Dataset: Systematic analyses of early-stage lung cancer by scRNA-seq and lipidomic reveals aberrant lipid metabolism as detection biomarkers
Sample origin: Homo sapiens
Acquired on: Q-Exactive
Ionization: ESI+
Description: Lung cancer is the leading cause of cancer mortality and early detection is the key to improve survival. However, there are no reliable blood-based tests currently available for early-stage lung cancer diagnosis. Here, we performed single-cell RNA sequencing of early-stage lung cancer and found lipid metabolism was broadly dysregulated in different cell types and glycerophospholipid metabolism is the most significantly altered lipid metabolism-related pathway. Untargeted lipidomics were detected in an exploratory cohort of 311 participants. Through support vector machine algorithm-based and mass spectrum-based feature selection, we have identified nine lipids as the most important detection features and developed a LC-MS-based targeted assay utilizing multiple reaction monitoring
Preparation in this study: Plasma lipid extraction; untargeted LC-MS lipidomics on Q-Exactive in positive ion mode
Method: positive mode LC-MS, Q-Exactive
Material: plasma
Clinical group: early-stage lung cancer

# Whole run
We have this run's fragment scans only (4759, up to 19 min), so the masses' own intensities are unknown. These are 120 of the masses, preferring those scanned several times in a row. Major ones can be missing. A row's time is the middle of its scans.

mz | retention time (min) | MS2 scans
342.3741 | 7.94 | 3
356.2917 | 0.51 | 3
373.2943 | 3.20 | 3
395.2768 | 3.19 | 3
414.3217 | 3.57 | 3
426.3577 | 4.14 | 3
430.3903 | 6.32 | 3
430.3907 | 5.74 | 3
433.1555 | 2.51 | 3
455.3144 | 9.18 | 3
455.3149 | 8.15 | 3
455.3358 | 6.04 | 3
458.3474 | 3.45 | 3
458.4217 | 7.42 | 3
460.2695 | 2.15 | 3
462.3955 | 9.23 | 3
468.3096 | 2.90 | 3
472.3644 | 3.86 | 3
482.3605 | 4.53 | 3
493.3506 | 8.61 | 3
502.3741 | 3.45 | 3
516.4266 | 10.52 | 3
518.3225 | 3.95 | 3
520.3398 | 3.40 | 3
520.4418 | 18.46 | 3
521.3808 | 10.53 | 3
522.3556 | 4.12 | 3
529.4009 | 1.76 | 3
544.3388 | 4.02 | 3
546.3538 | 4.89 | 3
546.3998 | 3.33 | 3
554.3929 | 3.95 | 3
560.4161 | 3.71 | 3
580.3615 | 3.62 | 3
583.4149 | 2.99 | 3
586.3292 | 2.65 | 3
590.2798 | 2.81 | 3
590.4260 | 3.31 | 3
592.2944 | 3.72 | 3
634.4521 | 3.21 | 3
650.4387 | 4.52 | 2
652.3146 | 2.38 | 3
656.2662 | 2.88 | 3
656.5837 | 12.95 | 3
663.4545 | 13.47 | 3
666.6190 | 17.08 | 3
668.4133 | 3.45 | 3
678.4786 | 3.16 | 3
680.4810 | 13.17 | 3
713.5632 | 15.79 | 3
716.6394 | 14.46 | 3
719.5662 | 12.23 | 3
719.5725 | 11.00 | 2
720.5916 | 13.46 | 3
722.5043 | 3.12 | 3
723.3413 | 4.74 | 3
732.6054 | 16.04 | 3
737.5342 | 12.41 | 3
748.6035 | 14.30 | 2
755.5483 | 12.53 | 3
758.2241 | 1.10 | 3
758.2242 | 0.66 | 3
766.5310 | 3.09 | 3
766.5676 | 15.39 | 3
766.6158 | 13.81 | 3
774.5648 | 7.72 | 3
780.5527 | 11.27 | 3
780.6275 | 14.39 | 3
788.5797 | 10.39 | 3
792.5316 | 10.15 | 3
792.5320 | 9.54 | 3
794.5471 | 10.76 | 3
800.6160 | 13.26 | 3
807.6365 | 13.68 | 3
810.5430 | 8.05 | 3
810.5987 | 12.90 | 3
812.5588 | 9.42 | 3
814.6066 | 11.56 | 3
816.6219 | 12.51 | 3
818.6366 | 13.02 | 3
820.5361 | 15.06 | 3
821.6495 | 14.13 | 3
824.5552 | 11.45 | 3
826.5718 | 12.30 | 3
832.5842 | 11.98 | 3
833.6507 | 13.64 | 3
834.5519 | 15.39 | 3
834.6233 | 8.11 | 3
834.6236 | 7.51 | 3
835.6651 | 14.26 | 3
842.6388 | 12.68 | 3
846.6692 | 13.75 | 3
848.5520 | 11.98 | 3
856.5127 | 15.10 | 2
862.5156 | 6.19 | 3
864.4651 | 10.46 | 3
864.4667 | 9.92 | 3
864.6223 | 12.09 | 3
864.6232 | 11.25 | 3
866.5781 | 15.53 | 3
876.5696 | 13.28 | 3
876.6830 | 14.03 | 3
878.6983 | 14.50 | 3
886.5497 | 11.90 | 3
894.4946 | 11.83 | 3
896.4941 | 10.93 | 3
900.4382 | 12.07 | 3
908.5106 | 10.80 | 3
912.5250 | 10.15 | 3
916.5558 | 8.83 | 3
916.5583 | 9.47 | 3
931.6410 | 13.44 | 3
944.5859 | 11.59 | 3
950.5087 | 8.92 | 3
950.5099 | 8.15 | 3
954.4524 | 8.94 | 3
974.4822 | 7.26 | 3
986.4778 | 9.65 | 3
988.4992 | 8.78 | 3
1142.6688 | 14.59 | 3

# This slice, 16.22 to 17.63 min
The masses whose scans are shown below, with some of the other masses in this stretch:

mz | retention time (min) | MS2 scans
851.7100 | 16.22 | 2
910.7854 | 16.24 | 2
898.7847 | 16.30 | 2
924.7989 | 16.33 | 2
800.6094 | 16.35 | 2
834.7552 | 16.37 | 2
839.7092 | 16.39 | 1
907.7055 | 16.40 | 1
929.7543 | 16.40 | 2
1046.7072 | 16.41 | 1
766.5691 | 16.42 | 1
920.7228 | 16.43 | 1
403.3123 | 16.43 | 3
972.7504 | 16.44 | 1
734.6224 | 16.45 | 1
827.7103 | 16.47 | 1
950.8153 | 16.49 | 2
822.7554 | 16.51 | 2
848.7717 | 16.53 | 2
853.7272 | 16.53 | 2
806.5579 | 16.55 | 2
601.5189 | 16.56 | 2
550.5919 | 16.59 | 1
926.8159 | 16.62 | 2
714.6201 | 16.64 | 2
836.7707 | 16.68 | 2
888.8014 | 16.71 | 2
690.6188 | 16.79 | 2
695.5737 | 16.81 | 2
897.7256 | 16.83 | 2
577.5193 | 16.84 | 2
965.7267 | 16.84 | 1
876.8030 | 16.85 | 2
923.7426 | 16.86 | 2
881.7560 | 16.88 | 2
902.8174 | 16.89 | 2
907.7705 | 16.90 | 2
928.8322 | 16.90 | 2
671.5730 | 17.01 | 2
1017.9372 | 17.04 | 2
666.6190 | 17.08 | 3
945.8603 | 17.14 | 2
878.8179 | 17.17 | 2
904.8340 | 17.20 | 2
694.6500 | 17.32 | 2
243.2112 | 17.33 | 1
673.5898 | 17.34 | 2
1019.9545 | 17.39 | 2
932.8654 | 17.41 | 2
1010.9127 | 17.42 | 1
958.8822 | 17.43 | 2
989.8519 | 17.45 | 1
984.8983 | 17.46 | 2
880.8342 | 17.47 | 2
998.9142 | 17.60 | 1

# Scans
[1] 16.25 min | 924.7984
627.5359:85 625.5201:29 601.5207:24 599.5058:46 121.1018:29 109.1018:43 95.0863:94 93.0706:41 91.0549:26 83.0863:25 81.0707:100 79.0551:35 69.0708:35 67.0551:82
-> triacylglycerol; TG 56:6; C59H102O6; [M+NH4]+. Sum composition; the individual chains are not resolved.
Peak formulas, by exact mass: 67.0551 C5H7+; 69.0708 C5H9+; 79.0551 C6H7+; 81.0707 C6H9+; 83.0863 C6H11+; 91.0549 C7H7+; 93.0706 C7H9+; 95.0863 C7H11+; 109.1018 C8H13+; 121.1018 C9H13+; 599.5058 C39H67O4+; 601.5207 C39H69O4+; 625.5201 C41H69O4+; 627.5359 C41H71O4+

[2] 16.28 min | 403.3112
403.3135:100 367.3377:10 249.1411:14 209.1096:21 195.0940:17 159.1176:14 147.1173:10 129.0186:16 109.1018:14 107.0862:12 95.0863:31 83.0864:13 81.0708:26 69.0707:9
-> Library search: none. Ranked ion formulas (unconfirmed): C28H39N2+, score 0.38; C27H44Cl+, score 0.12. Mass differences fit HCl to 367.3377. Small ions: 159.1176 C12H15+, 147.1173 C11H15+, 109.1018 C8H13+, 107.0862 C8H11+, 95.0863 C7H11+, 83.0864 C6H11+, 81.0708 C6H9+, 69.0707 C5H9+.

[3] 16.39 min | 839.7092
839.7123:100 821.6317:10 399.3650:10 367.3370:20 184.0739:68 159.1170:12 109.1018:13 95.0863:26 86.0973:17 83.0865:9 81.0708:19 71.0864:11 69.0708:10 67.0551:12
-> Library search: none. No confident formula. Small ions: 159.1170 C12H15+, 109.1018 C8H13+, 95.0863 C7H11+, 86.0973 C5H12N+, 83.0865 C6H11+, 81.0708 C6H9+, 71.0864 C5H11+, 69.0708 C5H9+, 67.0551 C5H7+.

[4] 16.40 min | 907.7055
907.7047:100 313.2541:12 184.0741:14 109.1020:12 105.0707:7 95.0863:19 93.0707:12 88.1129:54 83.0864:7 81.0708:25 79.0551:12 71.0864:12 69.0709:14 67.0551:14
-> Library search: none. No confident formula. Small ions: 109.1020 C8H13+, 105.0707 C8H9+, 95.0863 C7H11+, 93.0707 C7H9+, 88.1129 C5H14N+, 83.0864 C6H11+, 81.0708 C6H9+, 79.0551 C6H7+, 71.0864 C5H11+, 69.0709 C5H9+, 67.0551 C5H7+.

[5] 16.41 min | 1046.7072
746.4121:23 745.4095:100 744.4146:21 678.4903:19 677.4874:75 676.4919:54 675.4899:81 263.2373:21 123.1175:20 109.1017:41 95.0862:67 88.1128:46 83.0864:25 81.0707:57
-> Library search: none. No confident formula. Small ions: 123.1175 C9H15+, 109.1017 C8H13+, 95.0862 C7H11+, 88.1128 C5H14N+, 83.0864 C6H11+, 81.0707 C6H9+.

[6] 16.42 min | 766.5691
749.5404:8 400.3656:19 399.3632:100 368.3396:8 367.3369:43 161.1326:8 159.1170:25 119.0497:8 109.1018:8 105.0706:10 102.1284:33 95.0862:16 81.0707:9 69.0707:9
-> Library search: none. No confident formula. Small ions: 161.1326 C12H17+, 159.1170 C12H15+, 109.1018 C8H13+, 105.0706 C8H9+, 102.1284 C6H16N+, 95.0862 C7H11+, 81.0707 C6H9+, 69.0707 C5H9+.

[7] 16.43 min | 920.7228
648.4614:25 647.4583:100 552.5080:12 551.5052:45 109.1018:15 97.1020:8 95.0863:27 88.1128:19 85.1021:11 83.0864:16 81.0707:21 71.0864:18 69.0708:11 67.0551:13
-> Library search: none. No confident formula. Small ions: 109.1018 C8H13+, 97.1020 C7H13+, 95.0863 C7H11+, 88.1128 C5H14N+, 85.1021 C6H13+, 83.0864 C6H11+, 81.0707 C6H9+, 71.0864 C5H11+, 69.0708 C5H9+, 67.0551 C5H7+.

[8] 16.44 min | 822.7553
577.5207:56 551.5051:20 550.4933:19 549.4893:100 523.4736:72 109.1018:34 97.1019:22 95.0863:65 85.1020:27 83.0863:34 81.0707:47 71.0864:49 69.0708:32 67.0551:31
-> triacylglycerol; TG 48:1; C51H96O6; [M+NH4]+.
Peak formulas, by exact mass: 67.0551 C5H7+; 69.0708 C5H9+; 71.0864 C5H11+; 81.0707 C6H9+; 83.0863 C6H11+; 85.1020 C6H13+; 95.0863 C7H11+; 97.1019 C7H13+; 109.1018 C8H13+; 523.4736 C33H63O4+; 549.4893 C35H65O4+; 551.5051 C35H67O4+; 577.5207 C37H69O4+

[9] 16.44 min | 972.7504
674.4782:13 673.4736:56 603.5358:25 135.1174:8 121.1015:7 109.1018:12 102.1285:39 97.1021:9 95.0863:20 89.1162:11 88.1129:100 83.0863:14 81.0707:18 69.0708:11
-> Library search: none. No confident formula. Small ions: 135.1174 C10H15+, 121.1015 C9H13+, 109.1018 C8H13+, 102.1285 C6H16N+, 97.1021 C7H13+, 95.0863 C7H11+, 88.1129 C5H14N+, 83.0863 C6H11+, 81.0707 C6H9+, 69.0708 C5H9+.

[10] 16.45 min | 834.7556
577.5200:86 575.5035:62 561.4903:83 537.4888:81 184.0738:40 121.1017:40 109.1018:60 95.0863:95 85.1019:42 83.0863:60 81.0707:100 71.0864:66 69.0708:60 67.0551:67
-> triacylglycerol; TG 49:2; C52H96O6; [M+NH4]+.
Peak formulas, by exact mass: 67.0551 C5H7+; 69.0708 C5H9+; 71.0864 C5H11+; 81.0707 C6H9+; 83.0863 C6H11+; 85.1019 C6H13+; 95.0863 C7H11+; 109.1018 C8H13+; 121.1017 C9H13+; 537.4888 C34H65O4+; 561.4903 C36H65O4+; 575.5035 C37H67O4+; 577.5200 C37H69O4+

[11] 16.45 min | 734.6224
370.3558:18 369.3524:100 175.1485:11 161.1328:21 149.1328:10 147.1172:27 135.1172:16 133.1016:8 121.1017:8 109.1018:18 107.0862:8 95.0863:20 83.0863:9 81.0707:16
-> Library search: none. No confident formula. Small ions: 161.1328 C12H17+, 149.1328 C11H17+, 147.1172 C11H15+, 135.1172 C10H15+, 133.1016 C10H13+, 121.1017 C9H13+, 109.1018 C8H13+, 107.0862 C8H11+, 95.0863 C7H11+, 83.0863 C6H11+, 81.0707 C6H9+.

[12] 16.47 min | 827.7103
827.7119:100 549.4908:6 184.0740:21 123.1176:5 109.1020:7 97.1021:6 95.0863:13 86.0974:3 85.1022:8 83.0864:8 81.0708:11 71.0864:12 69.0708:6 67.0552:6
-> Appears at about the same time as scan 8, and together they fit one molecule, C51H96O6, as [M+NH4]+ there and [M+Na]+ here. Without that clue: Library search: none. No confident formula. Small ions: 123.1176 C9H15+, 109.1020 C8H13+, 97.1021 C7H13+, 95.0863 C7H11+, 86.0974 C5H12N+, 85.1022 C6H13+, 83.0864 C6H11+, 81.0708 C6H9+, 71.0864 C5H11+, 69.0708 C5H9+, 67.0552 C5H7+.

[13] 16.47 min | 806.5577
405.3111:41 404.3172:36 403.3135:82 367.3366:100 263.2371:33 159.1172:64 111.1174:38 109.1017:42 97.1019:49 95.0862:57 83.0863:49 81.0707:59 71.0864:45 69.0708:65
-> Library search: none. No confident formula. Small ions: 159.1172 C12H15+, 111.1174 C8H15+, 109.1017 C8H13+, 97.1019 C7H13+, 95.0862 C7H11+, 83.0863 C6H11+, 81.0707 C6H9+, 71.0864 C5H11+, 69.0708 C5H9+.

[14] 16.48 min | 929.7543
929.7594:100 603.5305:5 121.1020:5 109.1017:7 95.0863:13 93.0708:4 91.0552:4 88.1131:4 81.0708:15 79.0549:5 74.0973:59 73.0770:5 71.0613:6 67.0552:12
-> This mass peaks at the same time as that of scan 1, and the two masses fit one molecule, C59H102O6, as [M+NH4]+ there and [M+Na]+ here. The ion is then C59H102NaO6+.

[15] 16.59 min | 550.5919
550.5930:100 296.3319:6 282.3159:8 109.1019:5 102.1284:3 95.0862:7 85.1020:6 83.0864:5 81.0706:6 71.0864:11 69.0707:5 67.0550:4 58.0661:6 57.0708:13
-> Ion formula C37H76NO+; adduct and structure open. (p = 0.92).
Peak formulas, by exact mass: 57.0708 C4H9+; 58.0661 C3H8N+; 67.0550 C5H7+; 69.0707 C5H9+; 71.0864 C5H11+; 81.0706 C6H9+; 83.0864 C6H11+; 85.1020 C6H13+; 95.0862 C7H11+; 102.1284 C6H16N+; 109.1019 C8H13+; 282.3159 C19H40N+; 296.3319 C20H42N+; 550.5930 C37H76NO+ precursor

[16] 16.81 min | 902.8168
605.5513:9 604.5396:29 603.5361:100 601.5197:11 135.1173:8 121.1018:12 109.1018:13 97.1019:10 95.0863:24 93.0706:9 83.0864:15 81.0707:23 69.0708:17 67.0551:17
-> Lipid: TG 54:3 (C57H104O6, [M+NH4]+).
Peak formulas, by exact mass: 67.0551 C5H7+; 69.0708 C5H9+; 81.0707 C6H9+; 83.0864 C6H11+; 93.0706 C7H9+; 95.0863 C7H11+; 97.1019 C7H13+; 109.1018 C8H13+; 121.1018 C9H13+; 135.1173 C10H15+; 601.5197 C39H69O4+; 603.5361 C39H71O4+; 605.5513 C39H73O4+

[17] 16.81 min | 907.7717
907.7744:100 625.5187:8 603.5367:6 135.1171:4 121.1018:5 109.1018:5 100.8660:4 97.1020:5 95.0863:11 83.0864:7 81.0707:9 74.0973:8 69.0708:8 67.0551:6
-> Comes out with scan 16, and the two masses fit one molecule, C57H104O6, as [M+NH4]+ there and [M+Na]+ here. So this ion is probably C57H104NaO6+.
Peak formulas, by exact mass: 67.0551 C5H7+; 69.0708 C5H9+; 81.0707 C6H9+; 83.0864 C6H11+; 95.0863 C7H11+; 97.1020 C7H13+; 109.1018 C8H13+; 121.1018 C9H13+; 135.1171 C10H15+; 907.7744 C57H104NaO6+ precursor

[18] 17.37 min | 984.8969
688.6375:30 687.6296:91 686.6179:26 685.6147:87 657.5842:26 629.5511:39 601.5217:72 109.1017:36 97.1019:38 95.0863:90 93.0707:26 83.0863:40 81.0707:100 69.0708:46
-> Level 3: TG 60:4 | C63H114O6 | [M+NH4]+.
Peak formulas, by exact mass: 69.0708 C5H9+; 81.0707 C6H9+; 83.0863 C6H11+; 93.0707 C7H9+; 95.0863 C7H11+; 97.1019 C7H13+; 109.1017 C8H13+; 601.5217 C39H69O4+; 629.5511 C41H73O4+; 657.5842 C43H77O4+; 685.6147 C45H81O4+; 687.6296 C45H83O4+; 688.6375 C45H84O4+•

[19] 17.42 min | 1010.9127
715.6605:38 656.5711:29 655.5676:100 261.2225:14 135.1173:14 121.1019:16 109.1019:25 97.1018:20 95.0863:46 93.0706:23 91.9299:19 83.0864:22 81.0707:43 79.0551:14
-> triacylglycerol; TG 62:5; C65H116O6; [M+NH4]+.
Peak formulas, by exact mass: 79.0551 C6H7+; 81.0707 C6H9+; 83.0864 C6H11+; 93.0706 C7H9+; 95.0863 C7H11+; 97.1018 C7H13+; 109.1019 C8H13+; 121.1019 C9H13+; 135.1173 C10H15+; 261.2225 C18H29O+; 655.5676 C43H75O4+; 715.6605 C47H87O4+

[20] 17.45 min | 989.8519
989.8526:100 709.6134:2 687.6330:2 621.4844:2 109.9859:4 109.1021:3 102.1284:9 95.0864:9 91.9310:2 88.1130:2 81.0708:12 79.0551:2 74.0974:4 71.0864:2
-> Appears at about the same time as scan 18, and the two masses fit one molecule, C63H114O6, as [M+NH4]+ there and [M+Na]+ here. So this ion is probably C63H114NaO6+.
Peak formulas, by exact mass: 71.0864 C5H11+; 79.0551 C6H7+; 81.0708 C6H9+; 95.0864 C7H11+; 109.1021 C8H13+; 989.8526 C63H114NaO6+ precursor

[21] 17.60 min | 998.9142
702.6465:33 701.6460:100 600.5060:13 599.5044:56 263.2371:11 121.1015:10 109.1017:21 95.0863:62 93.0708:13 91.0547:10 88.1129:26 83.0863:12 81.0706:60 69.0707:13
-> Ion formula C64H120NO6+; adduct and structure open. (p = 1.00). Likely class: Glycerolipids.
Peak formulas, by exact mass: 69.0707 C5H9+; 81.0706 C6H9+; 83.0863 C6H11+; 91.0547 C7H7+; 93.0708 C7H9+; 95.0863 C7H11+; 109.1017 C8H13+; 121.1015 C9H13+; 263.2371 C18H31O+; 599.5044 C39H67O4+; 701.6460 C46H85O4+

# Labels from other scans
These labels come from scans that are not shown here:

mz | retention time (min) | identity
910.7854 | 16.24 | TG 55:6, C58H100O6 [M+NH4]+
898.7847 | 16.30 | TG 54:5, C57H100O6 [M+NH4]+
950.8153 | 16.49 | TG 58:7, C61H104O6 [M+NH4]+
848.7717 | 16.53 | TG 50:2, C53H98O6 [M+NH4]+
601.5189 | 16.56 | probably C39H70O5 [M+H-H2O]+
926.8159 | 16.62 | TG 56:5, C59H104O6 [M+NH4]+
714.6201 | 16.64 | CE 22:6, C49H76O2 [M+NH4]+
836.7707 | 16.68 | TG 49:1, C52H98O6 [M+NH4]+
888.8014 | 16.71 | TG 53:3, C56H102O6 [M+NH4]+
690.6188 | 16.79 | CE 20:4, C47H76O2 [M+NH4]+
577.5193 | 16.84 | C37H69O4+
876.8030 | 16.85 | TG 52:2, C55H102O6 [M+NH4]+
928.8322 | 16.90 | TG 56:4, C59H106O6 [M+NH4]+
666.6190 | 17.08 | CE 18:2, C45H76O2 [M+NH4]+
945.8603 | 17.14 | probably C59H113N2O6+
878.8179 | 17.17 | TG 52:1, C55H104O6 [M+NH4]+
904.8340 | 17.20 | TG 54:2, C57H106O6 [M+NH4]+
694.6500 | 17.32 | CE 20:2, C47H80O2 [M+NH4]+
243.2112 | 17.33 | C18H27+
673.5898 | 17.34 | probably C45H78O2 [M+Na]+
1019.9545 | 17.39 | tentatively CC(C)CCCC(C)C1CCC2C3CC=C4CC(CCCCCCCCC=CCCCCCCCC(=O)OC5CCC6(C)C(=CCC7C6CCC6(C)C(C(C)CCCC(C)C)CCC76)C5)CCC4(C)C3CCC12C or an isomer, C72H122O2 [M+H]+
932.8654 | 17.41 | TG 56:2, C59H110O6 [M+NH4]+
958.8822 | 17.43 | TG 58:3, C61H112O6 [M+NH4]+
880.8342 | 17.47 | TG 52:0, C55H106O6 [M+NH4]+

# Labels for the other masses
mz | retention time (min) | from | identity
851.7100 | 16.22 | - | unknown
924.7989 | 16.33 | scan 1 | TG 56:6, C59H102O6 [M+NH4]+
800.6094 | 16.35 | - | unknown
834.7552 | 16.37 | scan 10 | TG 49:2, C52H96O6 [M+NH4]+
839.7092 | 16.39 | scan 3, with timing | probably [M+Na]+ of the molecule that gives 834.7552 (TG 49:2)
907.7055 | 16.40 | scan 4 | unknown
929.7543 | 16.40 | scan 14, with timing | probably [M+Na]+ of the molecule that gives 924.7989 (TG 56:6)
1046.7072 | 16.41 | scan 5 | unknown
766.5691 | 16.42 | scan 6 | unknown
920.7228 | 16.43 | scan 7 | unknown
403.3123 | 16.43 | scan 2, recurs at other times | unknown (perhaps background, or a peak's tail)
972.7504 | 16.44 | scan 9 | unknown
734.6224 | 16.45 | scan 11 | unknown
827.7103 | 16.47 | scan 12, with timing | probably [M+Na]+ of the molecule that gives 822.7554 (TG 48:1)
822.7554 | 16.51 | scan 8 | TG 48:1, C51H96O6 [M+NH4]+
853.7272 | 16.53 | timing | probably [M+Na]+ of the molecule that gives 848.7717 (TG 50:2)
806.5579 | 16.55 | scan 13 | unknown
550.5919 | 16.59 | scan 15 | C37H76NO+
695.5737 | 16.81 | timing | probably [M+Na]+ of the molecule that gives 690.6188 (CE 20:4)
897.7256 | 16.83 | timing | probably [M+K]+ of the molecule that gives 876.8030 (TG 52:2)
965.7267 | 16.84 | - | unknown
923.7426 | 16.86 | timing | probably [M+K]+ of the molecule that gives 902.8174 (TG 54:3)
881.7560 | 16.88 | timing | probably [M+Na]+ of the molecule that gives 876.8030 (TG 52:2)
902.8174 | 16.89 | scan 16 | TG 54:3, C57H104O6 [M+NH4]+
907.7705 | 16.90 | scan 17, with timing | probably [M+Na]+ of the molecule that gives 902.8174 (TG 54:3)
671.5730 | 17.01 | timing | probably [M+Na]+ of the molecule that gives 666.6190 (CE 18:2)
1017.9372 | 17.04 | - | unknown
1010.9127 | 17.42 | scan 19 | TG 62:5, C65H116O6 [M+NH4]+
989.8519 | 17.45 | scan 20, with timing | probably [M+Na]+ of the molecule that gives 984.8983 (TG 60:4)
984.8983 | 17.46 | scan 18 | TG 60:4, C63H114O6 [M+NH4]+
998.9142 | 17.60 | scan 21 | C64H120NO6+

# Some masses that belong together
- At 16.33 min, 2 masses probably come from one molecule, TG 56:6 (C59H102O6): 924.7989 [M+NH4]+ and 929.7543 [M+Na]+.
- At 16.37 min, 2 masses probably come from one molecule, TG 49:2 (C52H96O6): 834.7552 [M+NH4]+ and 839.7092 [M+Na]+.
- At 16.51 min, 2 masses probably come from one molecule, TG 48:1 (C51H96O6): 822.7554 [M+NH4]+ and 827.7103 [M+Na]+.
- At 16.53 min, 2 masses probably come from one molecule, TG 50:2 (C53H98O6): 848.7717 [M+NH4]+ and 853.7272 [M+Na]+.
- At 16.79 min, 2 masses probably come from one molecule, CE 20:4 (C47H76O2): 690.6188 [M+NH4]+ and 695.5737 [M+Na]+.
- At 16.85 min, 3 masses probably come from one molecule, TG 52:2 (C55H102O6): 876.8030 [M+NH4]+, 881.7560 [M+Na]+ and 897.7256 [M+K]+.
- At 16.89 min, 3 masses probably come from one molecule, TG 54:3 (C57H104O6): 902.8174 [M+NH4]+, 907.7705 [M+Na]+ and 923.7426 [M+K]+.
- At 17.08 min, 2 masses probably come from one molecule, CE 18:2 (C45H76O2): 666.6190 [M+NH4]+ and 671.5730 [M+Na]+.
- At 17.46 min, 2 masses probably come from one molecule, TG 60:4 (C63H114O6): 984.8983 [M+NH4]+ and 989.8519 [M+Na]+.